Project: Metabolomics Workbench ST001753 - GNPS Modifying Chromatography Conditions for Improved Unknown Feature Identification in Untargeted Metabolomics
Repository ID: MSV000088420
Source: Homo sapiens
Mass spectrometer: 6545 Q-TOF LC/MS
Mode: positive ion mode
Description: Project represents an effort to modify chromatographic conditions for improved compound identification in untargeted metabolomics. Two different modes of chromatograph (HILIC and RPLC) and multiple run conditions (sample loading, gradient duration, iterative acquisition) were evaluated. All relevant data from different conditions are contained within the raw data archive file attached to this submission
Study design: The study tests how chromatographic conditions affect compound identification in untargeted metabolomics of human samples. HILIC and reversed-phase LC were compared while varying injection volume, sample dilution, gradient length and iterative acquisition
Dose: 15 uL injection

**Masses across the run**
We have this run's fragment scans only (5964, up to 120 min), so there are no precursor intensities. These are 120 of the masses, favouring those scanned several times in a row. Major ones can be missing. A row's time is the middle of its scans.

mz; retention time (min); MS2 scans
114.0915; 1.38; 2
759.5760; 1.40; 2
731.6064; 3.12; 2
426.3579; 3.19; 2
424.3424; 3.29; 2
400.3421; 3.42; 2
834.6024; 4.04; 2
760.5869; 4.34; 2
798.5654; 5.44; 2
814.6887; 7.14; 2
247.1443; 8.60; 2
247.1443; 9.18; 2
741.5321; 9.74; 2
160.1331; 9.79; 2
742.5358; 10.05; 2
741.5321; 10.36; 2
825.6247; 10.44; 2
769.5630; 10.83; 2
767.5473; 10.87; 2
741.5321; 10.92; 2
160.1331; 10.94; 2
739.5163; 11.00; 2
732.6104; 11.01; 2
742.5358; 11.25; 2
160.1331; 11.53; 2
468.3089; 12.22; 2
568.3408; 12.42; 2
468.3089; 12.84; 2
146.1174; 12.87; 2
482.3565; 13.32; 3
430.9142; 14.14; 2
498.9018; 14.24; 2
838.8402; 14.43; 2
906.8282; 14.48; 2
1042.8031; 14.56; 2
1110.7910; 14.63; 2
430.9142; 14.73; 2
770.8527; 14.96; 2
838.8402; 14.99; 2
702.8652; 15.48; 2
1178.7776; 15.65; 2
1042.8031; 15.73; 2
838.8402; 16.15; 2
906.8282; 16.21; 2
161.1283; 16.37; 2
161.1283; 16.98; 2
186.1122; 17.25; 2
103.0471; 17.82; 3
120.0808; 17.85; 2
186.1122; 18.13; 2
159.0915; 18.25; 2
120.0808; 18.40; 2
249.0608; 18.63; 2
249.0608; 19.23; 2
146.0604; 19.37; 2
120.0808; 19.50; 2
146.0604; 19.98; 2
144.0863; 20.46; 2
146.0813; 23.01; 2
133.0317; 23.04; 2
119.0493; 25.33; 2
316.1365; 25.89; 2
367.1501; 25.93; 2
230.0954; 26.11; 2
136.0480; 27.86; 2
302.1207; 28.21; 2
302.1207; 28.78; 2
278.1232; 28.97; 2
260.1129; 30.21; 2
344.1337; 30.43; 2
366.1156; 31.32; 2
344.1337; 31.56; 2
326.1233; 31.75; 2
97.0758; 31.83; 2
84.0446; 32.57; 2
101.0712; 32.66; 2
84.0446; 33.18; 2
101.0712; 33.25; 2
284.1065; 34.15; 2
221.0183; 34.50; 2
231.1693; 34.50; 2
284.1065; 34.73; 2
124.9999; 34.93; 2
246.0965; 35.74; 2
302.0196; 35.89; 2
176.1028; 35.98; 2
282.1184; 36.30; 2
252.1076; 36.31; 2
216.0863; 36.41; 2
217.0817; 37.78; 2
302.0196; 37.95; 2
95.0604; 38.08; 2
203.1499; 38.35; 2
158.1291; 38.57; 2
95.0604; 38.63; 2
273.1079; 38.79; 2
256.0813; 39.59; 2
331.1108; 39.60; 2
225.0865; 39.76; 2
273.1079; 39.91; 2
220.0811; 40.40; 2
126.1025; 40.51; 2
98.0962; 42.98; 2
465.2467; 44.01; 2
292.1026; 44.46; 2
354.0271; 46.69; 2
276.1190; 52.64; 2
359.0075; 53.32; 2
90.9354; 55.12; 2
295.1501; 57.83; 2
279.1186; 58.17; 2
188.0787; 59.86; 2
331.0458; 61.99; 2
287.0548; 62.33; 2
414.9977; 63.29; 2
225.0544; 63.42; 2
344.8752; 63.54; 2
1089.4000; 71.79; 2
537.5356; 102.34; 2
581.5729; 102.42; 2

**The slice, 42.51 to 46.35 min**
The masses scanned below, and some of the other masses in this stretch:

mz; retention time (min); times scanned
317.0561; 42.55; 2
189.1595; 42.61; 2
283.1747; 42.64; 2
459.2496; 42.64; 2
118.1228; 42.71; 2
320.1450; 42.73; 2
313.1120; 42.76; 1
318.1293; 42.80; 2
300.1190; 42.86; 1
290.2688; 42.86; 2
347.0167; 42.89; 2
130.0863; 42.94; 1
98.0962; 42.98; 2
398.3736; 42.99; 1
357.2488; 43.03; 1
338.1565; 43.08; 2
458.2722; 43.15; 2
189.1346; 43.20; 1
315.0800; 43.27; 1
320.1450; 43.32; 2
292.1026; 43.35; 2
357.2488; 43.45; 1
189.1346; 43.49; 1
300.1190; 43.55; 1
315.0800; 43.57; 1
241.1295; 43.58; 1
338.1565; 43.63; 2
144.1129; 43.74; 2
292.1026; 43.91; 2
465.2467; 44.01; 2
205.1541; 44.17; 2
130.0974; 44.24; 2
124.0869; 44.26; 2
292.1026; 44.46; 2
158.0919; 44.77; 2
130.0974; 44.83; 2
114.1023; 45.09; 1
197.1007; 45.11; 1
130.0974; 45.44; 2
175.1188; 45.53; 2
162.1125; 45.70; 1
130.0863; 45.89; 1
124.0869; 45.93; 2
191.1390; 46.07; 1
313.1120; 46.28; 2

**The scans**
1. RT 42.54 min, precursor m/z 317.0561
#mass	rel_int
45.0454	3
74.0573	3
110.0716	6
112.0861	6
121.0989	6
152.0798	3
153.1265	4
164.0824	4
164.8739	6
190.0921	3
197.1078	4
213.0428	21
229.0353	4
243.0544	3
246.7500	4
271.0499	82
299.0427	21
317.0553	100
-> Tentative formulas, best first: C10H13N4O6S+, score 0.17. Mass differences fit CH2O2 to 271.0499. Small ions: 112.0861 C5H10N3+.

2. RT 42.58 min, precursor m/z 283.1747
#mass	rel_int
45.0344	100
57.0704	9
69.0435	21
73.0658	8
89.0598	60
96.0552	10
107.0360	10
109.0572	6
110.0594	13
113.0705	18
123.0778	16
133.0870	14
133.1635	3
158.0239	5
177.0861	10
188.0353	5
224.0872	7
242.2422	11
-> [M+H]+ of C12H26O7; best candidate, uncertain: Hexaethylene glycol, OCCOCCOCCOCCOCCOCCO. Class: Organooxygen compounds. A better scan would help confirm this.
Annotated peaks:
- 89.0598: C4H9O2+
- 57.0704: C4H9+
- 45.0344: C2H5O+
Chance of each structure for C12H26O7 [M+H]+:
- Hexaethylene glycol, OCCOCCOCCOCCOCCOCCO (68%)
- other (32%)

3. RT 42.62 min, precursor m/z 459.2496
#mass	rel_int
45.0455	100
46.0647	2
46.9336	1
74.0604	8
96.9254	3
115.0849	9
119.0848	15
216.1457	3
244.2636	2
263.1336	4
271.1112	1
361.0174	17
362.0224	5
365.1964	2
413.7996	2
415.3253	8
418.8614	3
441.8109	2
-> Small ions: 119.0848 C9H11+, 74.0604 C3H8NO+.

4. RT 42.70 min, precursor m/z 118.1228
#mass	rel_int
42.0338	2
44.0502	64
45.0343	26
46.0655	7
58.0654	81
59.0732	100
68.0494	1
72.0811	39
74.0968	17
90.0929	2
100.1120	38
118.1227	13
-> [M+H]+ of C6H15NO, probably N,N-Diethylethanolamine, CCN(CC)CCO.
Annotated peaks:
- 118.1227: precursor
- 100.1120: C6H14N+ (loss of H2O)
- 74.0968: C4H12N+ (loss of C2H4O)
- 72.0811: C4H10N+ (loss of C2H6O)
- 58.0654: C3H8N+ (loss of C3H8O)
- 46.0655: C2H8N+ (loss of C4H8O)
- 45.0343: C2H5O+ (loss of C4H11N)
- 44.0502: C2H6N+ (loss of C4H10O)
Chance of each structure for C6H15NO [M+H]+:
- N,N-Diethylethanolamine, CCN(CC)CCO (80%)
- other (20%)

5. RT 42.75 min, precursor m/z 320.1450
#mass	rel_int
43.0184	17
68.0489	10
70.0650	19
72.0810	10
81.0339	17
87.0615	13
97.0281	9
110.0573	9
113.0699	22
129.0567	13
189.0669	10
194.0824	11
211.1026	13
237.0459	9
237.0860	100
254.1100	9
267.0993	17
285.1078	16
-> Mass differences fit H2O + NH3 to 285.1078. Small ions: 81.0339 C5H5O+, 72.0810 C4H10N+, 70.0650 C4H8N+, 68.0489 C4H6N+, 43.0184 C2H3O+.

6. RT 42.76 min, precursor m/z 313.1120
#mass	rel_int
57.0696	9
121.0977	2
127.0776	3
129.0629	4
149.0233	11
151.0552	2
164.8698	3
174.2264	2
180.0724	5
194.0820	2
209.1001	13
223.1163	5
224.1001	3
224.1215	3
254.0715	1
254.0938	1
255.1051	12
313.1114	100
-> Best ion formula, uncertain: C10H18N4NaO6+.
Annotated peaks:
- 313.1114: precursor
- 255.1051: C8H16N4NaO4+ (loss of C2H2O2)
- 224.1001: C8H15N3NaO3+ (loss of C2H3NO3)
- 223.1163: C8H16N4NaO2+ (loss of C2H2O4)
- 209.1001: C7H14N4NaO2+
- 149.0233: C8H5O3+
- 129.0629: C3H10N2NaO2+
- 57.0696: C4H9+
Chance of each structure for C10H18N4O6 [M+Na]+:
- Argininosuccinic acid, N=C(NCCCC(N)C(=O)O)NC(CC(=O)O)C(=O)O (29%)
- NC(=O)CN(CCN(CC(N)=O)CC(=O)O)CC(=O)O (12%)
- other (59%)

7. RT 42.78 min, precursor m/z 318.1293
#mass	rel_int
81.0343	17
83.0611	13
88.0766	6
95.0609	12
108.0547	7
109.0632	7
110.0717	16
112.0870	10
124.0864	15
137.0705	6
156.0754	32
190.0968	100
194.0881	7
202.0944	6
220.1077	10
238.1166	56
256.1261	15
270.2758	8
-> C12H20N3O7+; most likely C12H19N3O7 as [M+H]+. No structure assigned. Class: Carboxylic acids and derivatives.
Annotated peaks:
- 220.1077: C11H14N3O2+
- 190.0968: C10H12N3O+
- 137.0705: C7H9N2O+
- 124.0864: C6H10N3+
- 112.0870: C5H10N3+
- 110.0717: C5H8N3+
- 108.0547: C5H6N3+
- 95.0609: C5H7N2+
- 83.0611: C4H7N2+
- 81.0343: C5H5O+
Chance of each structure for C12H19N3O7 [M+H]+:
- <small>D</small>-Fructose-<small>L</small>-histidine, O=C(O)C(Cc1cnc[nH]1)NCC(=O)C(O)C(O)C(O)CO (19%)
- N-(1-Deoxy-1-fructosyl)histidine, O=C(O)C(Cc1c[nH]cn1)NCC1(O)OC(CO)C(O)C1O (12%)
- O=C(O)C(Cc1cnc[nH]1)NCC1(O)OCC(O)C(O)C1O (5%)
- other (64%)

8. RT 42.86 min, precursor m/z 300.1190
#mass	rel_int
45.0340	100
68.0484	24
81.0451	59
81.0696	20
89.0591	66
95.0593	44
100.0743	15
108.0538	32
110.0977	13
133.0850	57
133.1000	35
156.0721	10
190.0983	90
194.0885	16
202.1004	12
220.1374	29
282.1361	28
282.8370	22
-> Ion formula C12H18N3O6+; adduct and structure open. Another ion of the same compound would help confirm this.
Annotated peaks:
- 190.0983: C10H12N3O+
- 133.0850: C6H13O3+
- 89.0591: C4H9O2+
- 81.0696: C6H9+
- 81.0451: C4H5N2+
- 45.0340: C2H5O+

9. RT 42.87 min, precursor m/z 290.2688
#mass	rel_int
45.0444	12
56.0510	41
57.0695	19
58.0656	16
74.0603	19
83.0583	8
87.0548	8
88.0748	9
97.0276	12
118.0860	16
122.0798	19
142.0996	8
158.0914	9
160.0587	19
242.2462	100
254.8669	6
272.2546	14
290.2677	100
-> Ion formula C16H36NO3+; adduct and structure open. A better scan would help confirm this.
Annotated peaks:
- 290.2677: precursor
- 242.2462: C15H32NO+ (loss of CH4O2)
- 118.0860: C5H12NO2+
- 88.0748: C4H10NO+
- 74.0603: C3H8NO+
- 58.0656: C3H8N+
- 57.0695: C4H9+
Chance of each structure:
- hydroxyhexadecanoate, CCCCCCCCCCCCCCC(O)C(=O)O as [M+NH4]+ (7%)
- 3-(dodecylamino)butane-1,2,4-triol, CCCCCCCCCCCCNC(CO)C(O)CO as [M+H]+ (3%)
- other (90%)

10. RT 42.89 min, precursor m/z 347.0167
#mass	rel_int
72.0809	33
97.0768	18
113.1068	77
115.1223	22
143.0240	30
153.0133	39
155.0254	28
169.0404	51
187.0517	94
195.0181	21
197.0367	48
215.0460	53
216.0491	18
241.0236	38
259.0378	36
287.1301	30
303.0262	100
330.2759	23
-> Mass differences fit CO2 to 303.0262. Small ions: 115.1223 C6H15N2+, 113.1068 C6H13N2+, 97.0768 C5H9N2+, 72.0809 C4H10N+.

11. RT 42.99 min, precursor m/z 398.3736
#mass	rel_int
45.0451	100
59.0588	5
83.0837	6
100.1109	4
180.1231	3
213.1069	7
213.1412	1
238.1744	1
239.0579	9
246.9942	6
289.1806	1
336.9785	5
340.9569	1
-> Tentative formulas, best first: C23H48N3O2+, score 0.09.

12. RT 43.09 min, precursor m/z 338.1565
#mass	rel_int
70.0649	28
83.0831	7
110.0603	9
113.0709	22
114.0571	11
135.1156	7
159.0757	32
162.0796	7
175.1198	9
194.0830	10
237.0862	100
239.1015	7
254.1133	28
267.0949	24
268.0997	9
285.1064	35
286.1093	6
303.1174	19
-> C12H24N3O8+; most likely C12H23N3O8 as [M+H]+. No structure assigned.
Annotated peaks:
- 303.1174: C12H19N2O7+ (loss of H2O + NH3)
- 285.1064: C12H17N2O6+ (loss of 2 H2O + NH3)
- 254.1133: C11H16N3O4+
- 239.1015: C11H15N2O4+
- 237.0862: C11H13N2O4+
- 159.0757: C6H11N2O3+
- 113.0709: C5H9N2O+
- 110.0603: C6H8NO+
- 70.0649: C4H8N+
Chance of each structure for C12H23N3O8 [M+H]+:
- NC(=O)NCCCC(NCC(=O)C(O)C(O)C(O)CO)C(=O)O (in silico) (12%)
- NC(=O)NCCCC(NCC1(O)OC(CO)C(O)C1O)C(=O)O (in silico) (3%)
- other (85%)

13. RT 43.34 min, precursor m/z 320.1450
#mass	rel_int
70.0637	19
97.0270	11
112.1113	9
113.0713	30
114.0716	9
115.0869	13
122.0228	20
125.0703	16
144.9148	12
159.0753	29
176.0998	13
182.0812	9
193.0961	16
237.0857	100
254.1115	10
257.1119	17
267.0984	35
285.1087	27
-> Ion formula C12H22N3O7+; adduct and structure open.
Annotated peaks:
- 285.1087: C12H17N2O6+ (loss of H2O + NH3)
- 267.0984: C12H15N2O5+ (loss of 2 H2O + NH3)
- 257.1119: C11H17N2O5+ (loss of CH5NO2)
- 237.0857: C11H13N2O4+
- 193.0961: C10H13N2O2+
- 182.0812: C9H12NO3+
- 159.0753: C6H11N2O3+
- 125.0703: C6H9N2O+
- 122.0228: C6H4NO2+
- 115.0869: C5H11N2O+
- 113.0713: C5H9N2O+
- 112.1113: C7H14N+
- 97.0270: C3H3N3O+•

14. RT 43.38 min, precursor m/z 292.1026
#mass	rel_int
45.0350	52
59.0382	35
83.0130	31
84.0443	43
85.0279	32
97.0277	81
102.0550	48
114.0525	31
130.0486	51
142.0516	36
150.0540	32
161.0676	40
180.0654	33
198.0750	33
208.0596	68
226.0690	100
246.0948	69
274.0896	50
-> Ion formula C11H18NO8+; adduct and structure open.
Annotated peaks:
- 208.0596: C10H10NO4+
- 198.0750: C9H12NO4+ (loss of C2H6O4)
- 180.0654: C9H10NO3+
- 150.0540: C8H8NO2+
- 102.0550: C4H8NO2+
- 97.0277: C5H5O2+
- 85.0279: C4H5O2+
- 84.0443: C4H6NO+
- 83.0130: C4H3O2+
Chance of each structure for C11H19NO9 [M+H-H2O]+:
- O=C(O)CCC(NCC(=O)C(O)C(O)C(O)CO)C(=O)O (14%)
- other (86%)

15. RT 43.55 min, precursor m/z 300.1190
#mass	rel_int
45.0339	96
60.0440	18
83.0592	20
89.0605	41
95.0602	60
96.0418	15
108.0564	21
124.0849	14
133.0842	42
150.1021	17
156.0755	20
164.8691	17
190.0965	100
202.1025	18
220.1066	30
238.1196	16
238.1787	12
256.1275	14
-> C12H18N3O6+; most likely C12H17N3O6 as [M+H]+. No structure assigned. A better scan would help confirm this.
Annotated peaks:
- 256.1275: C11H18N3O4+ (loss of CO2)
- 238.1196: C11H16N3O3+ (loss of CH2O3)
- 190.0965: C10H12N3O+
- 150.1021: C8H12N3+
- 108.0564: C5H6N3+
- 95.0602: C5H7N2+
- 89.0605: C4H9O2+
- 60.0440: C2H6NO+
- 45.0339: C2H5O+

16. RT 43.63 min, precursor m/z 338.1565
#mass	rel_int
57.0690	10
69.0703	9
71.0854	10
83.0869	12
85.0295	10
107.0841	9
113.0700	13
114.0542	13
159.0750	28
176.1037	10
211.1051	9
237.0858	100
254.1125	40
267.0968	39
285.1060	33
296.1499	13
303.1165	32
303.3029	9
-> C12H24N3O8+; most likely C12H23N3O8 as [M+H]+. No structure assigned.
Annotated peaks:
- 267.0968: C12H15N2O5+
- 254.1125: C11H16N3O4+
- 237.0858: C11H13N2O4+
- 176.1037: C6H14N3O3+
- 114.0542: C5H8NO2+
- 113.0700: C5H9N2O+
- 71.0854: C5H11+
- 69.0703: C5H9+
- 57.0690: C4H9+
Chance of each structure for C12H23N3O8 [M+H]+:
- NC(=O)NCCCC(NCC(=O)C(O)C(O)C(O)CO)C(=O)O (in silico) (12%)
- NC(=O)NCCCC(NCC1(O)OC(CO)C(O)C1O)C(=O)O (in silico) (3%)
- other (85%)

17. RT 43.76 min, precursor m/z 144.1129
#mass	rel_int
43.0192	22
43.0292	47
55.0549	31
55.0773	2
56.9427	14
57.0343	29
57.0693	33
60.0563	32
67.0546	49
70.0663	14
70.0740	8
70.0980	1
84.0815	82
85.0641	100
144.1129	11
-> C6H14N3O+; most likely C6H13N3O as [M+H]+. No structure assigned.
Annotated peaks:
- 144.1129: precursor
- 85.0641: C5H9O+ (loss of CH5N3)
- 84.0815: C5H10N+ (loss of CH4N2O)
- 67.0546: C5H7+ (loss of CH7N3O)
- 57.0693: C4H9+ (loss of C2H5N3O)
- 57.0343: C3H5O+ (loss of C3H9N3)
- 55.0549: C4H7+ (loss of C2H7N3O)

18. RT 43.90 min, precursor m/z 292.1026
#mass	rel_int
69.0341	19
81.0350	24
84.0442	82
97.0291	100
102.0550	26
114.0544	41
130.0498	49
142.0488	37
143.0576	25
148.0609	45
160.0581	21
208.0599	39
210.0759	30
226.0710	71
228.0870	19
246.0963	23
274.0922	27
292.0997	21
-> Ion formula C11H18NO8+; adduct and structure open.
Annotated peaks:
- 292.0997: precursor
- 274.0922: C11H16NO7+ (loss of H2O)
- 246.0963: C10H16NO6+ (loss of CH2O2)
- 228.0870: C10H14NO5+ (loss of CH2O2 + H2O)
- 226.0710: C10H12NO5+
- 210.0759: C10H12NO4+
- 208.0599: C10H10NO4+
- 148.0609: C5H10NO4+
- 142.0488: C6H8NO3+
- 130.0498: C5H8NO3+
- 114.0544: C5H8NO2+
- 102.0550: C4H8NO2+
- 97.0291: C5H5O2+
- 84.0442: C4H6NO+
- 69.0341: C4H5O+

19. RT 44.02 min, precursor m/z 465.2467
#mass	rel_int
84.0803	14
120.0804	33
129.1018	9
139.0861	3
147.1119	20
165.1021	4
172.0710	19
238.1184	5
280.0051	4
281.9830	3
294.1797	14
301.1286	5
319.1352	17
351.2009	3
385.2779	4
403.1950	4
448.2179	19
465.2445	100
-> C21H33N6O6+; most likely C21H32N6O6 as [M+H]+. No structure assigned.
Annotated peaks:
- 465.2445: precursor
- 448.2179: C21H30N5O6+ (loss of NH3)
- 403.1950: C20H27N4O5+ (loss of CH6N2O)
- 351.2009: C17H27N4O4+
- 319.1352: C10H19N6O6+
- 301.1286: C15H17N4O3+
- 238.1184: C11H16N3O3+
- 172.0710: C6H10N3O3+
- 165.1021: C9H13N2O+
- 147.1119: C6H15N2O2+
- 139.0861: C7H11N2O+
- 129.1018: C6H13N2O+
- 120.0804: C8H10N+
- 84.0803: C5H10N+
Chance of each structure for C21H32N6O6 [M+H]+:
- NCCCCC(NC(=O)C(Cc1ccccc1)NC(=O)CNC(=O)C(N)CC(N)=O)C(=O)O (in silico) (21%)
- other (79%)

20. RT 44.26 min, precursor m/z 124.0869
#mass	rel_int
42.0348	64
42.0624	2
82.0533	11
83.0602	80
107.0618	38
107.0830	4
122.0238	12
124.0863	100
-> Ion formula C6H10N3+; adduct and structure open. A better scan would help confirm this.

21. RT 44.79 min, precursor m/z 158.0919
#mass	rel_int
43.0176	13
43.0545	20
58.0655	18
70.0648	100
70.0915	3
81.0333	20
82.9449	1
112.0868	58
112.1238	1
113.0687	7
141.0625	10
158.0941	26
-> C6H12N3O2+; most likely C6H11N3O2 as [M+H]+. No structure assigned. Class: Carboxylic acids and derivatives.
Annotated peaks:
- 158.0941: precursor
- 112.0868: C5H10N3+ (loss of CH2O2)
- 81.0333: C5H5O+ (loss of CH7N3O)
- 70.0648: C4H8N+ (loss of C2H4N2O2)
- 58.0655: C3H8N+
- 43.0545: C3H7+
- 43.0176: C2H3O+
Chance of each structure for C6H11N3O2 [M+H]+:
- 2-amino-5-(cyanoamino)pentanoic acid, N#CNCCCC(N)C(=O)O (30%)
- NC1=NCCCC(C(=O)O)N1 (23%)
- 2-amino-2-(propyliminomethylimino)acetic acid, CCCN=CN=C(N)C(=O)O (4%)
- other (43%)

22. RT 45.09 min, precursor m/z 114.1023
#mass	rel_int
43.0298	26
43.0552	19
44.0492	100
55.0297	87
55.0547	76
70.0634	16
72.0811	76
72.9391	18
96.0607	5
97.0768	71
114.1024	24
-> C5H12N3+; most likely C5H11N3 as [M+H]+. No structure assigned.
Annotated peaks:
- 114.1024: precursor
- 97.0768: C5H9N2+ (loss of NH3)
- 72.0811: C4H10N+ (loss of CH2N2)
- 55.0547: C4H7+ (loss of CH5N3)
- 55.0297: C2H3N2+ (loss of C3H9N)
- 44.0492: C2H6N+ (loss of C3H6N2)
Chance of each structure for C5H11N3 [M+H]+:
- pyrrolidine-1-carboximidamide, N=C(N)N1CCCC1 (45%)
- 4,5,6,7-tetrahydro-1H-1,3-diazepin-2-amine, NC1=NCCCCN1 (4%)
- other (51%)

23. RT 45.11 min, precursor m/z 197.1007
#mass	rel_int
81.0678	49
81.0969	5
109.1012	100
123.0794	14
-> Ion formula C6H14N4NaO2+; adduct and structure open. Another ion of the same compound would help confirm this.

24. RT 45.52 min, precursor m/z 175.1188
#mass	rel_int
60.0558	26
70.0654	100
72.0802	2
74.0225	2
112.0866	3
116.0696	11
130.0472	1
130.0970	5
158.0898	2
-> [M+H]+ of Arginine (C6H14N4O2); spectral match. N(CCCC(N)C(=O)O)C(=N)N. Belongs to Organic acids and derivatives > Carboxylic acids and derivatives.
Annotated peaks:
- 130.0970: C5H12N3O+ (loss of CH3NO)
- 112.0866: C5H10N3+ (loss of CH5NO2)
- 72.0802: C4H10N+
- 70.0654: C4H8N+

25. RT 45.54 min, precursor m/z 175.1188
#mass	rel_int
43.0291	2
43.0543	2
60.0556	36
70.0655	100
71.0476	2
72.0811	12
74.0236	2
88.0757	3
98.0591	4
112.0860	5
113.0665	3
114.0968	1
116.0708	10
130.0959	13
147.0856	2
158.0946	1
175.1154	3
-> C6H14N4O2, seen as [M+H]+. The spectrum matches Arginine, N=C(N)NCCCC(N)C(=O)O (MSI level 2). Belongs to Carboxylic acids and derivatives.
Annotated peaks:
- 116.0708: C5H10NO2+ (piece *CCCC(N)C(=O)O)
- 112.0860: C5H10N3+ (loss of CH5NO2)
- 98.0591: C5H8NO+ (loss of CH7N3O)
- 88.0757: C4H10NO+ (loss of C2H5N3O)
- 72.0811: C4H10N+
- 70.0655: C4H8N+

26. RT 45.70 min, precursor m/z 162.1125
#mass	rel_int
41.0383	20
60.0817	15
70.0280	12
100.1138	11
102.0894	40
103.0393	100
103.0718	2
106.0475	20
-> Ion formula C7H16NO3+; adduct and structure open.
Annotated peaks:
- 103.0393: C4H7O3+ (loss of C3H9N)
- 70.0280: C3H4NO+
- 60.0817: C3H10N+
- 41.0383: C3H5+

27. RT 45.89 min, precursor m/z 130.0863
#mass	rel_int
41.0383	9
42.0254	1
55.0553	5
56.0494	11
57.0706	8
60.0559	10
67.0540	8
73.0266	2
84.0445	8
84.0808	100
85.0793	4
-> Ion formula C6H12NO2+; adduct and structure open. Class: Carboxylic acids and derivatives.
Annotated peaks:
- 84.0808: C5H10N+ (loss of CH2O2)
- 84.0445: C4H6NO+ (loss of C2H6O)
- 67.0540: C5H7+ (loss of CH5NO2)
- 57.0706: C4H9+ (loss of C2H3NO2)
- 56.0494: C3H6N+ (loss of C3H6O2)
- 41.0383: C3H5+ (loss of C3H7NO2)

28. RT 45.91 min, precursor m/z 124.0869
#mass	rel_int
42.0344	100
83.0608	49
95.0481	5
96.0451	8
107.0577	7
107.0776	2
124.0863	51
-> Ion formula C6H10N3+; adduct and structure open.
Annotated peaks:
- 124.0863: precursor
- 83.0608: C4H7N2+ (loss of C2H3N)
- 42.0344: C2H4N+ (loss of C4H6N2)

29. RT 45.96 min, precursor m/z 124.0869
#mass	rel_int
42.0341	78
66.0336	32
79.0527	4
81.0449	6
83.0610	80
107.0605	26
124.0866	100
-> Ion formula C6H10N3+; adduct and structure open.
Annotated peaks:
- 124.0866: precursor
- 107.0605: C6H7N2+ (loss of NH3)
- 83.0610: C4H7N2+ (loss of C2H3N)
- 81.0449: C4H5N2+ (loss of C2H5N)
- 66.0336: C4H4N+ (loss of C2H6N2)
- 42.0341: C2H4N+ (loss of C4H6N2)

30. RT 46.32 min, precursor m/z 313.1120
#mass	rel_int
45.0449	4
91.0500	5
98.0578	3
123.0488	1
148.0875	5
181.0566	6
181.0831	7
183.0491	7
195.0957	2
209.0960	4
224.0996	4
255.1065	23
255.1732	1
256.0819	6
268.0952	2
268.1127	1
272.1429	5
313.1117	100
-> Best ion formula, uncertain: C10H18N4NaO6+.
Annotated peaks:
- 313.1117: precursor
- 255.1065: C8H16N4NaO4+ (loss of C2H2O2)
- 224.0996: C8H15N3NaO3+ (loss of C2H3NO3)
- 183.0491: C4H8N4NaO3+
- 181.0831: C8H14NaO3+
- 148.0875: C8H10N3+
- 98.0578: C3H9NNaO+
- 91.0500: C2H7N2O2+
Chance of each structure for C10H18N4O6 [M+Na]+:
- NC(=O)CN(CCN(CC(N)=O)CC(=O)O)CC(=O)O (24%)
- Ser-Ala-Asn, CC(NC(=O)C(N)CO)C(=O)NC(CC(N)=O)C(=O)O (5%)
- other (71%)

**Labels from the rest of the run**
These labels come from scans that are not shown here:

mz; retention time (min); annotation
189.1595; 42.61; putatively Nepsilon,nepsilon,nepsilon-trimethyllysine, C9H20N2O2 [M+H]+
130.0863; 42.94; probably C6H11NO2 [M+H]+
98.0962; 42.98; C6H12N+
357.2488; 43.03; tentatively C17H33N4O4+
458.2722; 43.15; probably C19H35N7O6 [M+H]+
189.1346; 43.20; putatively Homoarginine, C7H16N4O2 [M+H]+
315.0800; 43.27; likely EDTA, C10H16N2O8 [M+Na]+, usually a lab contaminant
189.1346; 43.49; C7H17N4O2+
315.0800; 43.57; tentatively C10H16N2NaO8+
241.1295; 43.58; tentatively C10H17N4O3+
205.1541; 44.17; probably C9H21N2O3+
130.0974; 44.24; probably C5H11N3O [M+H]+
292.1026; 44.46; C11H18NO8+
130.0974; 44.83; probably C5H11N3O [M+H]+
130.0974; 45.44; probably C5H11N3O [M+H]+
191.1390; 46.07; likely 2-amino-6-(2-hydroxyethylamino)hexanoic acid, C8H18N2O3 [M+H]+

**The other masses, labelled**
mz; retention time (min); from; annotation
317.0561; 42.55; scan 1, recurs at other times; unknown (perhaps background, or a peak's tail)
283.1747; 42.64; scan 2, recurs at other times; tentatively Hexaethylene glycol, C12H26O7 [M+H]+, usually a lab contaminant (perhaps background, or a peak's tail)
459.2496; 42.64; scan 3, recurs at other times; unknown (perhaps background, or a peak's tail)
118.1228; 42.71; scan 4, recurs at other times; likely N,N-Diethylethanolamine, C6H15NO [M+H]+, usually a lab contaminant (perhaps background, or a peak's tail)
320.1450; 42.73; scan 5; unknown
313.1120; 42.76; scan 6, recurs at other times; tentatively C10H18N4NaO6+ (perhaps background, or a peak's tail)
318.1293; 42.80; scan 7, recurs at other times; probably C12H19N3O7 [M+H]+ (perhaps background, or a peak's tail)
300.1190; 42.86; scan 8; probably C12H18N3O6+
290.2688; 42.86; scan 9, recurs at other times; probably C16H36NO3+ (perhaps background, or a peak's tail)
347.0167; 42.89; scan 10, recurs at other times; unknown (perhaps background, or a peak's tail)
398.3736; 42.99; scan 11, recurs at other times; unknown (perhaps background, or a peak's tail)
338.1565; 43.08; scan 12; probably C12H23N3O8 [M+H]+
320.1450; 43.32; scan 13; C12H22N3O7+
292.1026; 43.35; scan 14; C11H18NO8+
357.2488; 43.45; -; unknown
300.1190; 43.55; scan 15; probably C12H17N3O6 [M+H]+
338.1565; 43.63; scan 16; probably C12H23N3O8 [M+H]+
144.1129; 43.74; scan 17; probably C6H13N3O [M+H]+
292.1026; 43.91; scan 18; C11H18NO8+
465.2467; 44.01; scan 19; probably C21H32N6O6 [M+H]+
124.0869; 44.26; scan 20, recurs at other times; probably C6H10N3+ (perhaps background, or a peak's tail)
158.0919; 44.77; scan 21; probably C6H11N3O2 [M+H]+
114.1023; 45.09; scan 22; probably C5H11N3 [M+H]+
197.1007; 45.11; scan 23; probably C6H14N4NaO2+
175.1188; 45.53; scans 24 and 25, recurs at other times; putatively Arginine, C6H14N4O2 [M+H]+ (perhaps background, or a peak's tail)
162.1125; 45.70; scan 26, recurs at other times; C7H16NO3+ (perhaps background, or a peak's tail)
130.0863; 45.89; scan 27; C6H12NO2+
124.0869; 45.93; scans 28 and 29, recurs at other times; C6H10N3+ (perhaps background, or a peak's tail)
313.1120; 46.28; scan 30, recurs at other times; tentatively C10H18N4NaO6+ (perhaps background, or a peak's tail)